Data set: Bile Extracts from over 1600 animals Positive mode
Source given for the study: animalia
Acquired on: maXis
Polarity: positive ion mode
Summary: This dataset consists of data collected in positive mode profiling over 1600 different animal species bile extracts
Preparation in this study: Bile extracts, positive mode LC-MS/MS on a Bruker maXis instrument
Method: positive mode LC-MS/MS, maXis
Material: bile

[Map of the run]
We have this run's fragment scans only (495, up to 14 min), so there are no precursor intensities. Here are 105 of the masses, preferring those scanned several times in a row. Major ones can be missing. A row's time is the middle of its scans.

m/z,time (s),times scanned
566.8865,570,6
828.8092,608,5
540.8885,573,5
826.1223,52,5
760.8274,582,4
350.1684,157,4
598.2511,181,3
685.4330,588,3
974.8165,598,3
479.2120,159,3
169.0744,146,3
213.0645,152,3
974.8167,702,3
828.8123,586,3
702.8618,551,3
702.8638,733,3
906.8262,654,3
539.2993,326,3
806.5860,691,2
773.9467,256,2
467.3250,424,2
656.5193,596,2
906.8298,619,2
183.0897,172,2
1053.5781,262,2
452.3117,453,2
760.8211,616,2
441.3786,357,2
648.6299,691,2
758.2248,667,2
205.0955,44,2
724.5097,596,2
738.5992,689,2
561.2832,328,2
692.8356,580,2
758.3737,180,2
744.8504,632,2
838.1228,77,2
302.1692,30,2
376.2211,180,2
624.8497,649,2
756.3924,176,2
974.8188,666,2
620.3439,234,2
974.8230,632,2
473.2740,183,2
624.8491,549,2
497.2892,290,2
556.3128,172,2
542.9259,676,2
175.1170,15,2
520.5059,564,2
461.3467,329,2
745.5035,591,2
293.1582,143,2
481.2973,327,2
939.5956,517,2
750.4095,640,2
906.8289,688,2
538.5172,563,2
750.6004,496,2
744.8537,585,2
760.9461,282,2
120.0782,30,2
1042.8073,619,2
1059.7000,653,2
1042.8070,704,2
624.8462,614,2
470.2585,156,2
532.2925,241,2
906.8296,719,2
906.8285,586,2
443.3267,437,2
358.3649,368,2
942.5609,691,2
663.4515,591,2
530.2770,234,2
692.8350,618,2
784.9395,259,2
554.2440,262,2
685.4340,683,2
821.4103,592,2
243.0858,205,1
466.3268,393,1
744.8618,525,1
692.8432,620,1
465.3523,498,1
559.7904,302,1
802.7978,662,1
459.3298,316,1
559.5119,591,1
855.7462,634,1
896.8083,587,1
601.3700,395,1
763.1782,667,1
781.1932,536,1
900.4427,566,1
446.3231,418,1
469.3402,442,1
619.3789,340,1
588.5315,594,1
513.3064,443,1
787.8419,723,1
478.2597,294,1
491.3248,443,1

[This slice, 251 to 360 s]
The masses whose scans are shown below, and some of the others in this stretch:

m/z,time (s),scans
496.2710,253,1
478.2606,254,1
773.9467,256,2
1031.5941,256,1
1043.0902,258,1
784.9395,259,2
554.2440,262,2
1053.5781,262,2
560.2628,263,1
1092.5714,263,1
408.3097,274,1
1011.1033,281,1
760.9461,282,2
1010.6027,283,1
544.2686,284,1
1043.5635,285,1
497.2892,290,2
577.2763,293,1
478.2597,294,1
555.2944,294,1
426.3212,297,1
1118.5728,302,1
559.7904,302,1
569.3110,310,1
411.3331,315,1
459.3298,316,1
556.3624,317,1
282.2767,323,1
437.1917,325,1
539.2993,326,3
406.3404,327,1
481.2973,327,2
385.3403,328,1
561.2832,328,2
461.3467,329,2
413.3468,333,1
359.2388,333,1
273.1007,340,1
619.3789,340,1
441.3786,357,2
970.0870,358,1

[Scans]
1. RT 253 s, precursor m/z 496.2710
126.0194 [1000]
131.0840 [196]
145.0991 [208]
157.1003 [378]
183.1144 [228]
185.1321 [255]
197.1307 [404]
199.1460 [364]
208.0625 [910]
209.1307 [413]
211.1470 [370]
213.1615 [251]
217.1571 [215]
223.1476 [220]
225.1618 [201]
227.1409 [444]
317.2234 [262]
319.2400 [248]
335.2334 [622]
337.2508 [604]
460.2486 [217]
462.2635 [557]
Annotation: Composition C26H42NO6S+; not identified further. Confidence 1.00. Class: Steroids and steroid derivatives.
Peak assignments: 460.2486 C26H38NO4S+ (2 H2O lost); 337.2508 C24H33O+; 335.2334 C24H31O+; 319.2400 C24H31+; 317.2234 C24H29+; 227.1409 C16H19O+; 225.1618 C17H21+; 223.1476 C17H19+; 217.1571 C15H21O+; 213.1615 C16H21+; 211.1470 C16H19+; 209.1307 C16H17+; 208.0625 C7H14NO4S+; 199.1460 C15H19+; 197.1307 C15H17+; 185.1321 C14H17+; 183.1144 C14H15+; 157.1003 C12H13+; 145.0991 C11H13+; 131.0840 C10H11+

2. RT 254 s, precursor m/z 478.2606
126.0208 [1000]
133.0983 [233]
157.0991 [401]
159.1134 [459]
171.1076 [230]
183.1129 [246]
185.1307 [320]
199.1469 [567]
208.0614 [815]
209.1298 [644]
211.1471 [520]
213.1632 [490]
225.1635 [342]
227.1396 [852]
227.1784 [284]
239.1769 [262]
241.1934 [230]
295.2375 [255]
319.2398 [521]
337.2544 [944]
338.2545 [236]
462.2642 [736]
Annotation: Tentatively CC(CCC(=O)NCCS(=O)(=O)O)C1CCC2C3C(O)CC4CC(=O)CCC4(C)C3CC(O)C12C or a related isomer (C26H43NO7S, [M+H-2H2O]+). Confidence 0.57.
Peak assignments: 337.2544 C21H37OS+; 319.2398 C24H31+; 241.1934 C18H25+; 239.1769 C18H23+; 227.1784 C17H23+; 225.1635 C17H21+; 213.1632 C16H21+; 211.1471 C16H19+; 209.1298 C16H17+; 208.0614 C7H14NO4S+; 199.1469 C15H19+; 185.1307 C14H17+; 157.0991 C12H13+; 126.0208 C2H8NO3S+

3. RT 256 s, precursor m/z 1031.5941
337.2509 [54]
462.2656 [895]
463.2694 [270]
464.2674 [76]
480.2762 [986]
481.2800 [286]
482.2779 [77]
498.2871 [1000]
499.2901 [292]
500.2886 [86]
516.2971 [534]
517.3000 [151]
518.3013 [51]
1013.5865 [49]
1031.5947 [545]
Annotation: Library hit: Taurocholic acid; C26H45NO7S; [2M+H]+; CC(CCC(=O)NCCS(=O)(=O)O)C1CCC2C3C(O)CC4CC(O)CCC4(C)C3CC(O)C12C. Class: Lipids and lipid-like molecules > Steroids and steroid derivatives.
Peak assignments: 1031.5947 C52H91N2O14S2+ (precursor); 500.2886 C36H38NO+

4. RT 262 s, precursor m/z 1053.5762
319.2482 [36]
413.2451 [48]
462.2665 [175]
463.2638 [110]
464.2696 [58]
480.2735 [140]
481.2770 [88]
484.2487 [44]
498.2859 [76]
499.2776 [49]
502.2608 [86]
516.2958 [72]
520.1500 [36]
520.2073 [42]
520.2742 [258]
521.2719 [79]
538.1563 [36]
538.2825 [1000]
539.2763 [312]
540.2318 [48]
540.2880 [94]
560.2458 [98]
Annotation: Composition C52H90N2NaO14S2+; not identified further. Much of the strong signal is not assigned to this ion.

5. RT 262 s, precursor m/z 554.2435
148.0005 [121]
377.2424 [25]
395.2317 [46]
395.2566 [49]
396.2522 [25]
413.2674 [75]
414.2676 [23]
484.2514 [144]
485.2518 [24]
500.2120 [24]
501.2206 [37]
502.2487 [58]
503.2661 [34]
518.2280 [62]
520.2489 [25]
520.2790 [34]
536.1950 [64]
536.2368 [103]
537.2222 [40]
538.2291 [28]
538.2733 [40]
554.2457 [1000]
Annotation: Best ion formula, uncertain: C29H36N3O8+. This scan alone may not settle the call.

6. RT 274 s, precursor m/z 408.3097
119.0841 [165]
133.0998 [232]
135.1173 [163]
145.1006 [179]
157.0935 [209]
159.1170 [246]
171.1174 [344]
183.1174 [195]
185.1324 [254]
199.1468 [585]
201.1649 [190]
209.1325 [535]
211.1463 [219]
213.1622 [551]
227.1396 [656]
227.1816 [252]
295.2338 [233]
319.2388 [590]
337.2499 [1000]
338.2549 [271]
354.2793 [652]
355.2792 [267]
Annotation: Best ion formula, uncertain: C24H42NO4+. This scan alone may not settle the call.

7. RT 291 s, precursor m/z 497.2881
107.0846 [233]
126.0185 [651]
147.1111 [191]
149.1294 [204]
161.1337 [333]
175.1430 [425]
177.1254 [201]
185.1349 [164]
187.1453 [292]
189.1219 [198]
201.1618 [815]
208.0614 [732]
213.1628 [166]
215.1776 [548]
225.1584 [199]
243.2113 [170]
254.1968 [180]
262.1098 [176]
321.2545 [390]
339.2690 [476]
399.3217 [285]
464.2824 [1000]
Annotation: Best ion formula, uncertain: C27H45O6S+. This scan alone may not settle the call. Much of the strong signal is not assigned to this ion.

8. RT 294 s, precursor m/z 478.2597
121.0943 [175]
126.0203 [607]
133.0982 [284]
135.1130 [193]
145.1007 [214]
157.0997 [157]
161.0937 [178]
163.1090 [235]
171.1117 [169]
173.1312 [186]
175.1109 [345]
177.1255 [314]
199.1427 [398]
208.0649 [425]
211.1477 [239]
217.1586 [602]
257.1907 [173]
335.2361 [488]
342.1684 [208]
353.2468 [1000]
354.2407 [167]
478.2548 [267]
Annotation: Ion C26H40NO5S+, likely [M+H]+ of C26H39NO5S; structure open. Confidence 0.89. Class: Steroids and steroid derivatives.
Candidates, with the chance of each: CC(CCC(=O)NCCS(=O)(=O)O)C1CCC2C3C=CC4=CC(=O)CCC4(C)C3CCC12C as [M+H]+ (in silico): 0.17; CC(CCC(=O)NCCS(=O)(=O)O)C1CCC2C3C(O)CC4=CC(=O)CCC4(C)C3CCC12C as [M+H-H2O]+: 0.06; none of these: 0.77
Peak assignments: 478.2548 C26H40NO5S+ (precursor); 354.2407 C23H32NO2+; 257.1907 C15H29OS+; 211.1477 C16H19+; 177.1255 C12H17O+; 175.1109 C12H15O+; 173.1312 C13H17+; 161.0937 C11H13O+; 157.0997 C12H13+; 145.1007 C11H13+; 126.0203 C2H8NO3S+

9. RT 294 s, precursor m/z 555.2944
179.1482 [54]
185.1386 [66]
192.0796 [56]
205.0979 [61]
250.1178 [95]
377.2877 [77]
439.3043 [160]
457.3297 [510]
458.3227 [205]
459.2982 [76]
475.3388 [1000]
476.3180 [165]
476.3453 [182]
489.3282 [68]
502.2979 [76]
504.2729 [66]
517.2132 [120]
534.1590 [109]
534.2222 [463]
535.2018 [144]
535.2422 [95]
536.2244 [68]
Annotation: Ion C27H48NaO8S+, likely [M+Na]+ of C27H48O8S; structure open.

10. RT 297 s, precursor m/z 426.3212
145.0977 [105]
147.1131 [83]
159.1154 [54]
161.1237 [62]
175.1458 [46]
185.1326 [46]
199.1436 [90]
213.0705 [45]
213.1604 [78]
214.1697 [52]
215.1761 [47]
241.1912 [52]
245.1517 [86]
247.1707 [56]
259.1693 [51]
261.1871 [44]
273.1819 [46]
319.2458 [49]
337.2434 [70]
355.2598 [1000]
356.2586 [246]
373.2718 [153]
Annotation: Ion C24H44NO5+, likely [M+NH4]+ of C24H40O5; structure open. Confidence 0.95. Class: Steroids and steroid derivatives.
Candidates for C24H40O5 [M+NH4]+, with the chance of each: Muricholic acid, CC(CCC(=O)O)C1CCC2C3C(O)C(O)C4CC(O)CCC4(C)C3CCC12C: 0.28; cholic acid, CC(CCC(=O)O)C1CCC2C3C(O)CC4CC(O)CCC4(C)C3CC(O)C12C: 0.11; none of these: 0.61
Peak assignments: 373.2718 C24H37O3+ (2 H2O + NH3 lost); 355.2598 C24H35O2+; 319.2458 C17H35O5+; 175.1458 C13H19+; 159.1154 C12H15+

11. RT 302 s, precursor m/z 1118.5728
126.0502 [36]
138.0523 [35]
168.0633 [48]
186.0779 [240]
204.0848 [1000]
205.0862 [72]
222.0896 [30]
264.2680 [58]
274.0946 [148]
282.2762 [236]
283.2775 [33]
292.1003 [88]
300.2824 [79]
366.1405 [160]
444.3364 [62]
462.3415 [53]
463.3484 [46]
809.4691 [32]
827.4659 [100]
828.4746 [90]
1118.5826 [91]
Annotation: Ion C54H88NO23+, likely [M+H]+ of C54H87NO23; structure open. Confidence 0.79.
Candidates for C54H87NO23 [M+H]+, with the chance of each: CC(=O)NC1C(OC2CCC3(C)C(CCC4(C)C3CC=C3C5CC(C)(C)CCC5(C(=O)O)C(O)C(O)C34C)C2(C)C)OC(COC2OCC(O)C(O)C2OC2OCC(O)C(OC3OC(CO)C(O)C(O)C3O)C2O)C(O)C1O: 0.07; CC(=O)NC1C(OC2CCC3(C)C(CCC4(C)C3CC=C3C5CC(C)(C)C(O)C(O)C5(C(=O)O)CCC34C)C2(C)C)OC(COC2OCC(O)C(O)C2OC2OCC(O)C(O)C2O)C(OC2OC(CO)C(O)C(O)C2O)C1O: 0.04; none of these: 0.89
Peak assignments: 828.4746 C35H74NO20+; 462.3415 C24H48NO7+; 292.1003 C11H18NO8+; 282.2762 C18H36NO+; 264.2680 C18H34N+; 204.0848 C8H14NO5+; 168.0633 C8H10NO3+

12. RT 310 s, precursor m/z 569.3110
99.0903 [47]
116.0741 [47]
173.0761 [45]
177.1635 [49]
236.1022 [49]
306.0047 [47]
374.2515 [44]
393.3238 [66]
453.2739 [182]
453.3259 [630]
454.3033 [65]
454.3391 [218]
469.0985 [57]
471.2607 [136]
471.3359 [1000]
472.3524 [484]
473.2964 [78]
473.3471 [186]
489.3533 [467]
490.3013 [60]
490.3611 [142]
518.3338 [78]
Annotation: Best ion formula, uncertain: C28H50NaO8S+. This scan alone may not settle the call.

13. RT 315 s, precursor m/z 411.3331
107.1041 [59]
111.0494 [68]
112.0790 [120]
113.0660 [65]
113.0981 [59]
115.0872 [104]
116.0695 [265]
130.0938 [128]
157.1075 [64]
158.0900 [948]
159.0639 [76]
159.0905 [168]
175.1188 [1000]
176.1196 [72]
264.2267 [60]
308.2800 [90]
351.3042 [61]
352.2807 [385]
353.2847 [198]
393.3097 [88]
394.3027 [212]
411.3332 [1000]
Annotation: By mass alone: 116.0695 C5H10NO2+.

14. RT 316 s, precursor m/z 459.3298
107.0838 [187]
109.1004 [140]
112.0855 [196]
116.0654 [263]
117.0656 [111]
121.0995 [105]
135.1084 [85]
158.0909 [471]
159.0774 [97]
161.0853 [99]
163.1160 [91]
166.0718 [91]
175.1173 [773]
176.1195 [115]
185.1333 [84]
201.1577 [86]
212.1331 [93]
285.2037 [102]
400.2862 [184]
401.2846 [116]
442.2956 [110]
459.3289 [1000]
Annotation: Probably FA 20:5 amide of arginine, C26H42N4O3, as [M+H]+. Confidence 0.77.
Peak assignments: 459.3289 C26H43N4O3+ (precursor); 285.2037 C17H25N4+; 201.1577 C10H21N2O2+; 175.1173 C6H15N4O2+; 166.0718 C8H10N2O2+•; 159.0774 C9H9N3+•; 158.0909 C6H12N3O2+; 121.0995 C9H13+; 117.0656 C4H9N2O2+; 112.0855 C5H10N3+; 109.1004 C8H13+; 107.0838 C8H11+

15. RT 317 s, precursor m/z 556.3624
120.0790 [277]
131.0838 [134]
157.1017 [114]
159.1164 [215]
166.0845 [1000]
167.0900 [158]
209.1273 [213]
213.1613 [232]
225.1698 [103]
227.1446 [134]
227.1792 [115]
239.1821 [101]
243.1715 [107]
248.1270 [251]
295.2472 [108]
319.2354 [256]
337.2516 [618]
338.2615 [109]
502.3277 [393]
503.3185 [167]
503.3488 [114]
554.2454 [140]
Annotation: Composition C33H50NO6+; not identified further. Confidence 0.99. Class: Steroids and steroid derivatives.
Peak assignments: 503.3185 C29H45NO6+•; 502.3277 C33H44NO3+ (3 H2O lost); 337.2516 C24H33O+; 248.1270 C14H18NO3+; 243.1715 C17H23O+; 213.1613 C16H21+; 166.0845 C9H12NO2+; 159.1164 C12H15+; 131.0838 C10H11+; 120.0790 C8H10N+

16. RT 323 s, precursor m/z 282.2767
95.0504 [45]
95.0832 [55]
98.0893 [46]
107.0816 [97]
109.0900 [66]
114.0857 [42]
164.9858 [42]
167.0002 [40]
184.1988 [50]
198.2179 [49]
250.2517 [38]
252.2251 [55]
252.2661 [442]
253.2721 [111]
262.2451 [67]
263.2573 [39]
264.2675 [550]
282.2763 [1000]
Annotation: Composition C18H36NO+; not identified further. This scan alone may not settle the call. Confidence 0.97.
Peak assignments: 282.2763 C18H36NO+ (precursor); 264.2675 C18H34N+ (H2O lost); 252.2661 C17H34N+ (CH2O lost); 250.2517 C17H32N+ (CH4O lost)

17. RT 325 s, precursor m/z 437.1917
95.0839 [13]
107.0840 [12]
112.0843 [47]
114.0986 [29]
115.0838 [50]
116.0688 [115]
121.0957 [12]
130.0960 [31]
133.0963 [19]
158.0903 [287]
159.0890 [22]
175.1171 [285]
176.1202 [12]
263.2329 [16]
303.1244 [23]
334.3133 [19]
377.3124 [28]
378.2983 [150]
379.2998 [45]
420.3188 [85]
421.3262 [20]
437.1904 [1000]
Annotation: Best ion formula, uncertain: C24H30NaO6+. This scan alone may not settle the call.

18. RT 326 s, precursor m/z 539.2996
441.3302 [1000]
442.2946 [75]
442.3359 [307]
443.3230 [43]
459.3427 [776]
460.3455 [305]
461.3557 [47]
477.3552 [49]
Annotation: Ion C27H48NaO7S+, likely [M+Na]+ of C27H48O7S; structure open. Confidence 0.95. Class: Steroids and steroid derivatives.
Peak assignments: 459.3427 C27H48NaO4+ (SO3 lost); 441.3302 C27H46NaO3+ (H2O4S lost)

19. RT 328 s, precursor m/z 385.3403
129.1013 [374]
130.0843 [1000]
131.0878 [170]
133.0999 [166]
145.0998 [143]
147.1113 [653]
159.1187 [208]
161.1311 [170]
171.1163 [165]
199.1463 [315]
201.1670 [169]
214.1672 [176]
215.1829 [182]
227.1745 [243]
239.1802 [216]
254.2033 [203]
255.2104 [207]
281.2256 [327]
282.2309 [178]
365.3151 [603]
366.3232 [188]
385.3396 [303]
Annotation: Ion C22H45N2O3+, likely [M+H]+ of C22H44N2O3; structure open. This scan alone may not settle the call. Confidence 0.76.
Candidates for C22H44N2O3 [M+H]+, with the chance of each: 2-amino-6-(hexadecanoylamino)hexanoic acid, CCCCCCCCCCCCCCCC(=O)NCCCCC(N)C(=O)O: 0.13; Lys-C16:0, CCCCCCCCCCCCCCCC(=O)NC(CCCCN)C(=O)O: 0.10; none of these: 0.77
Peak assignments: 385.3396 C22H45N2O3+ (precursor); 227.1745 C12H23N2O2+; 199.1463 C15H19+; 171.1163 C13H15+; 161.1311 C12H17+; 147.1113 C6H15N2O2+; 145.0998 C11H13+; 133.0999 C10H13+; 130.0843 C6H12NO2+; 129.1013 C6H13N2O+

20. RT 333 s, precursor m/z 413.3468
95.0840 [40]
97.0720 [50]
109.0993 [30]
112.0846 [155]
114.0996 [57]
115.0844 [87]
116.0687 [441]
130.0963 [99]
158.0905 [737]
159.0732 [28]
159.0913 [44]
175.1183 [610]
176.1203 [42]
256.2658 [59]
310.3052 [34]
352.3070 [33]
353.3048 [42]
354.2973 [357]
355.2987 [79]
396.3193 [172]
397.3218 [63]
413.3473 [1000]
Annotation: [M+H]+, C22H44N4O3, CCCCCCCCCCCCCCCC(=O)NC(CCCN=C(N)N)C(=O)O, C16:0 N-Acyl Arginine [level 2] Chain, branch and double-bond positions are not determined.
Peak assignments: 413.3473 C22H45N4O3+ (precursor); 396.3193 C22H42N3O3+ (NH3 lost); 354.2973 C21H40NO3+ (CH5N3 lost); 175.1183 C6H15N4O2+; 158.0905 C6H12N3O2+; 130.0963 C5H12N3O+; 109.0993 C8H13+; 95.0840 C7H11+

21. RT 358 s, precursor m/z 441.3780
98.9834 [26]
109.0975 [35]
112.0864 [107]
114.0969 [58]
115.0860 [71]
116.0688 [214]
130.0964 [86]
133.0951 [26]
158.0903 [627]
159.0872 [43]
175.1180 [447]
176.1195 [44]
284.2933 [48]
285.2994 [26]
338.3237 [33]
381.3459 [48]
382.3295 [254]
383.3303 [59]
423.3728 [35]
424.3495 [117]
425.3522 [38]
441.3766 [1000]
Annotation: Level 2: C24H48N4O3 | [M+H]+ | CCCCCCCCCCCCCCCCCC(=O)NC(CCCN=C(N)N)C(=O)O Branching and double-bond position are not determined by this spectrum.
Peak assignments: 441.3766 C24H49N4O3+ (precursor); 424.3495 C24H46N3O3+ (NH3 lost); 382.3295 C23H44NO3+ (CH5N3 lost); 381.3459 C23H45N2O2+ (CH4N2O lost); 284.2933 C18H38NO+; 175.1180 C6H15N4O2+; 158.0903 C6H12N3O2+; 133.0951 C5H13N2O2+; 130.0964 C5H12N3O+; 116.0688 C5H10NO2+; 115.0860 C5H11N2O+; 112.0864 C5H10N3+

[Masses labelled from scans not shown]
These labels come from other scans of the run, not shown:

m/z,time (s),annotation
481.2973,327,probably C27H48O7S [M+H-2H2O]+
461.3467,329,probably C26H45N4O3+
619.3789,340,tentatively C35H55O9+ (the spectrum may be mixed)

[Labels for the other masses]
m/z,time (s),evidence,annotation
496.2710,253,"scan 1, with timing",probably [M+H-H2O]+ of the molecule that gives 478.2606 (C26H43NO7S)
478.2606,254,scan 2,"tentatively CC(CCC(=O)NCCS(=O)(=O)O)C1CCC2C3C(O)CC4CC(=O)CCC4(C)C3CC(O)C12C or an isomer, C26H43NO7S [M+H-2H2O]+"
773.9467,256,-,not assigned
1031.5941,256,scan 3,"putatively Taurocholic acid, C26H45NO7S [2M+H]+"
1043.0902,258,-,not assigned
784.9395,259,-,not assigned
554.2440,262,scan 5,tentatively C29H36N3O8+
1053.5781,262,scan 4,probably C52H90N2NaO14S2+ (the spectrum may be mixed)
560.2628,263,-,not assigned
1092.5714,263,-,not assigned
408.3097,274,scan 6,tentatively C24H42NO4+
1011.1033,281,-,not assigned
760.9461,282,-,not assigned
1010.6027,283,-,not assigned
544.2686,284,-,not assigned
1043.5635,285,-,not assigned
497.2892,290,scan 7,tentatively C27H45O6S+ (the spectrum may be mixed)
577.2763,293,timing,probably [M+2Na-H]+ of the molecule that gives 555.2944 (C27H48O8S)
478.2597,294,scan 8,probably C26H39NO5S [M+H]+
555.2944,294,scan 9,probably C27H48O8S [M+Na]+
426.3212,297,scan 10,probably C24H40O5 [M+NH4]+
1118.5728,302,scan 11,probably C54H87NO23 [M+H]+
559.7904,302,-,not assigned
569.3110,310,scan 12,tentatively C28H50NaO8S+
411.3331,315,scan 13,not assigned
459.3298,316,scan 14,"likely FA 20:5 amide of arginine, C26H42N4O3 [M+H]+"
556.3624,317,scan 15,C33H50NO6+
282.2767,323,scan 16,probably C18H36NO+
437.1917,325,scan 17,tentatively C24H30NaO6+
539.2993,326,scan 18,probably C27H48O7S [M+Na]+
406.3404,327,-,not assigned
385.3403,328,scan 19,probably C22H44N2O3 [M+H]+
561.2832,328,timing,probably [M+2Na-H]+ of the molecule that gives 539.2993 (C27H48O7S)
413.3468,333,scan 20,"putatively C16:0 N-Acyl Arginine or an isomer, C22H44N4O3 [M+H]+"
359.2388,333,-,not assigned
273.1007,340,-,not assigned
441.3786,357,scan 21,"putatively CCCCCCCCCCCCCCCCCC(=O)NC(CCCN=C(N)N)C(=O)O or an isomer, C24H48N4O3 [M+H]+"
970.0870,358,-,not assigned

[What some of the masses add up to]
- At 254 s, 2 masses probably come from one molecule, tentatively CC(CCC(=O)NCCS(=O)(=O)O)C1CCC2C3C(O)CC4CC(=O)CCC4(C)C3CC(O)C12C or an isomer (C26H43NO7S): 478.2606 [M+H-2H2O]+ and 496.2710 [M+H-H2O]+.
- At 294 s, 2 masses probably come from one molecule, C27H48O8S: 555.2944 [M+Na]+ and 577.2763 [M+2Na-H]+.
- At 326 s, 2 masses probably come from one molecule, C27H48O7S: 539.2993 [M+Na]+ and 561.2832 [M+2Na-H]+.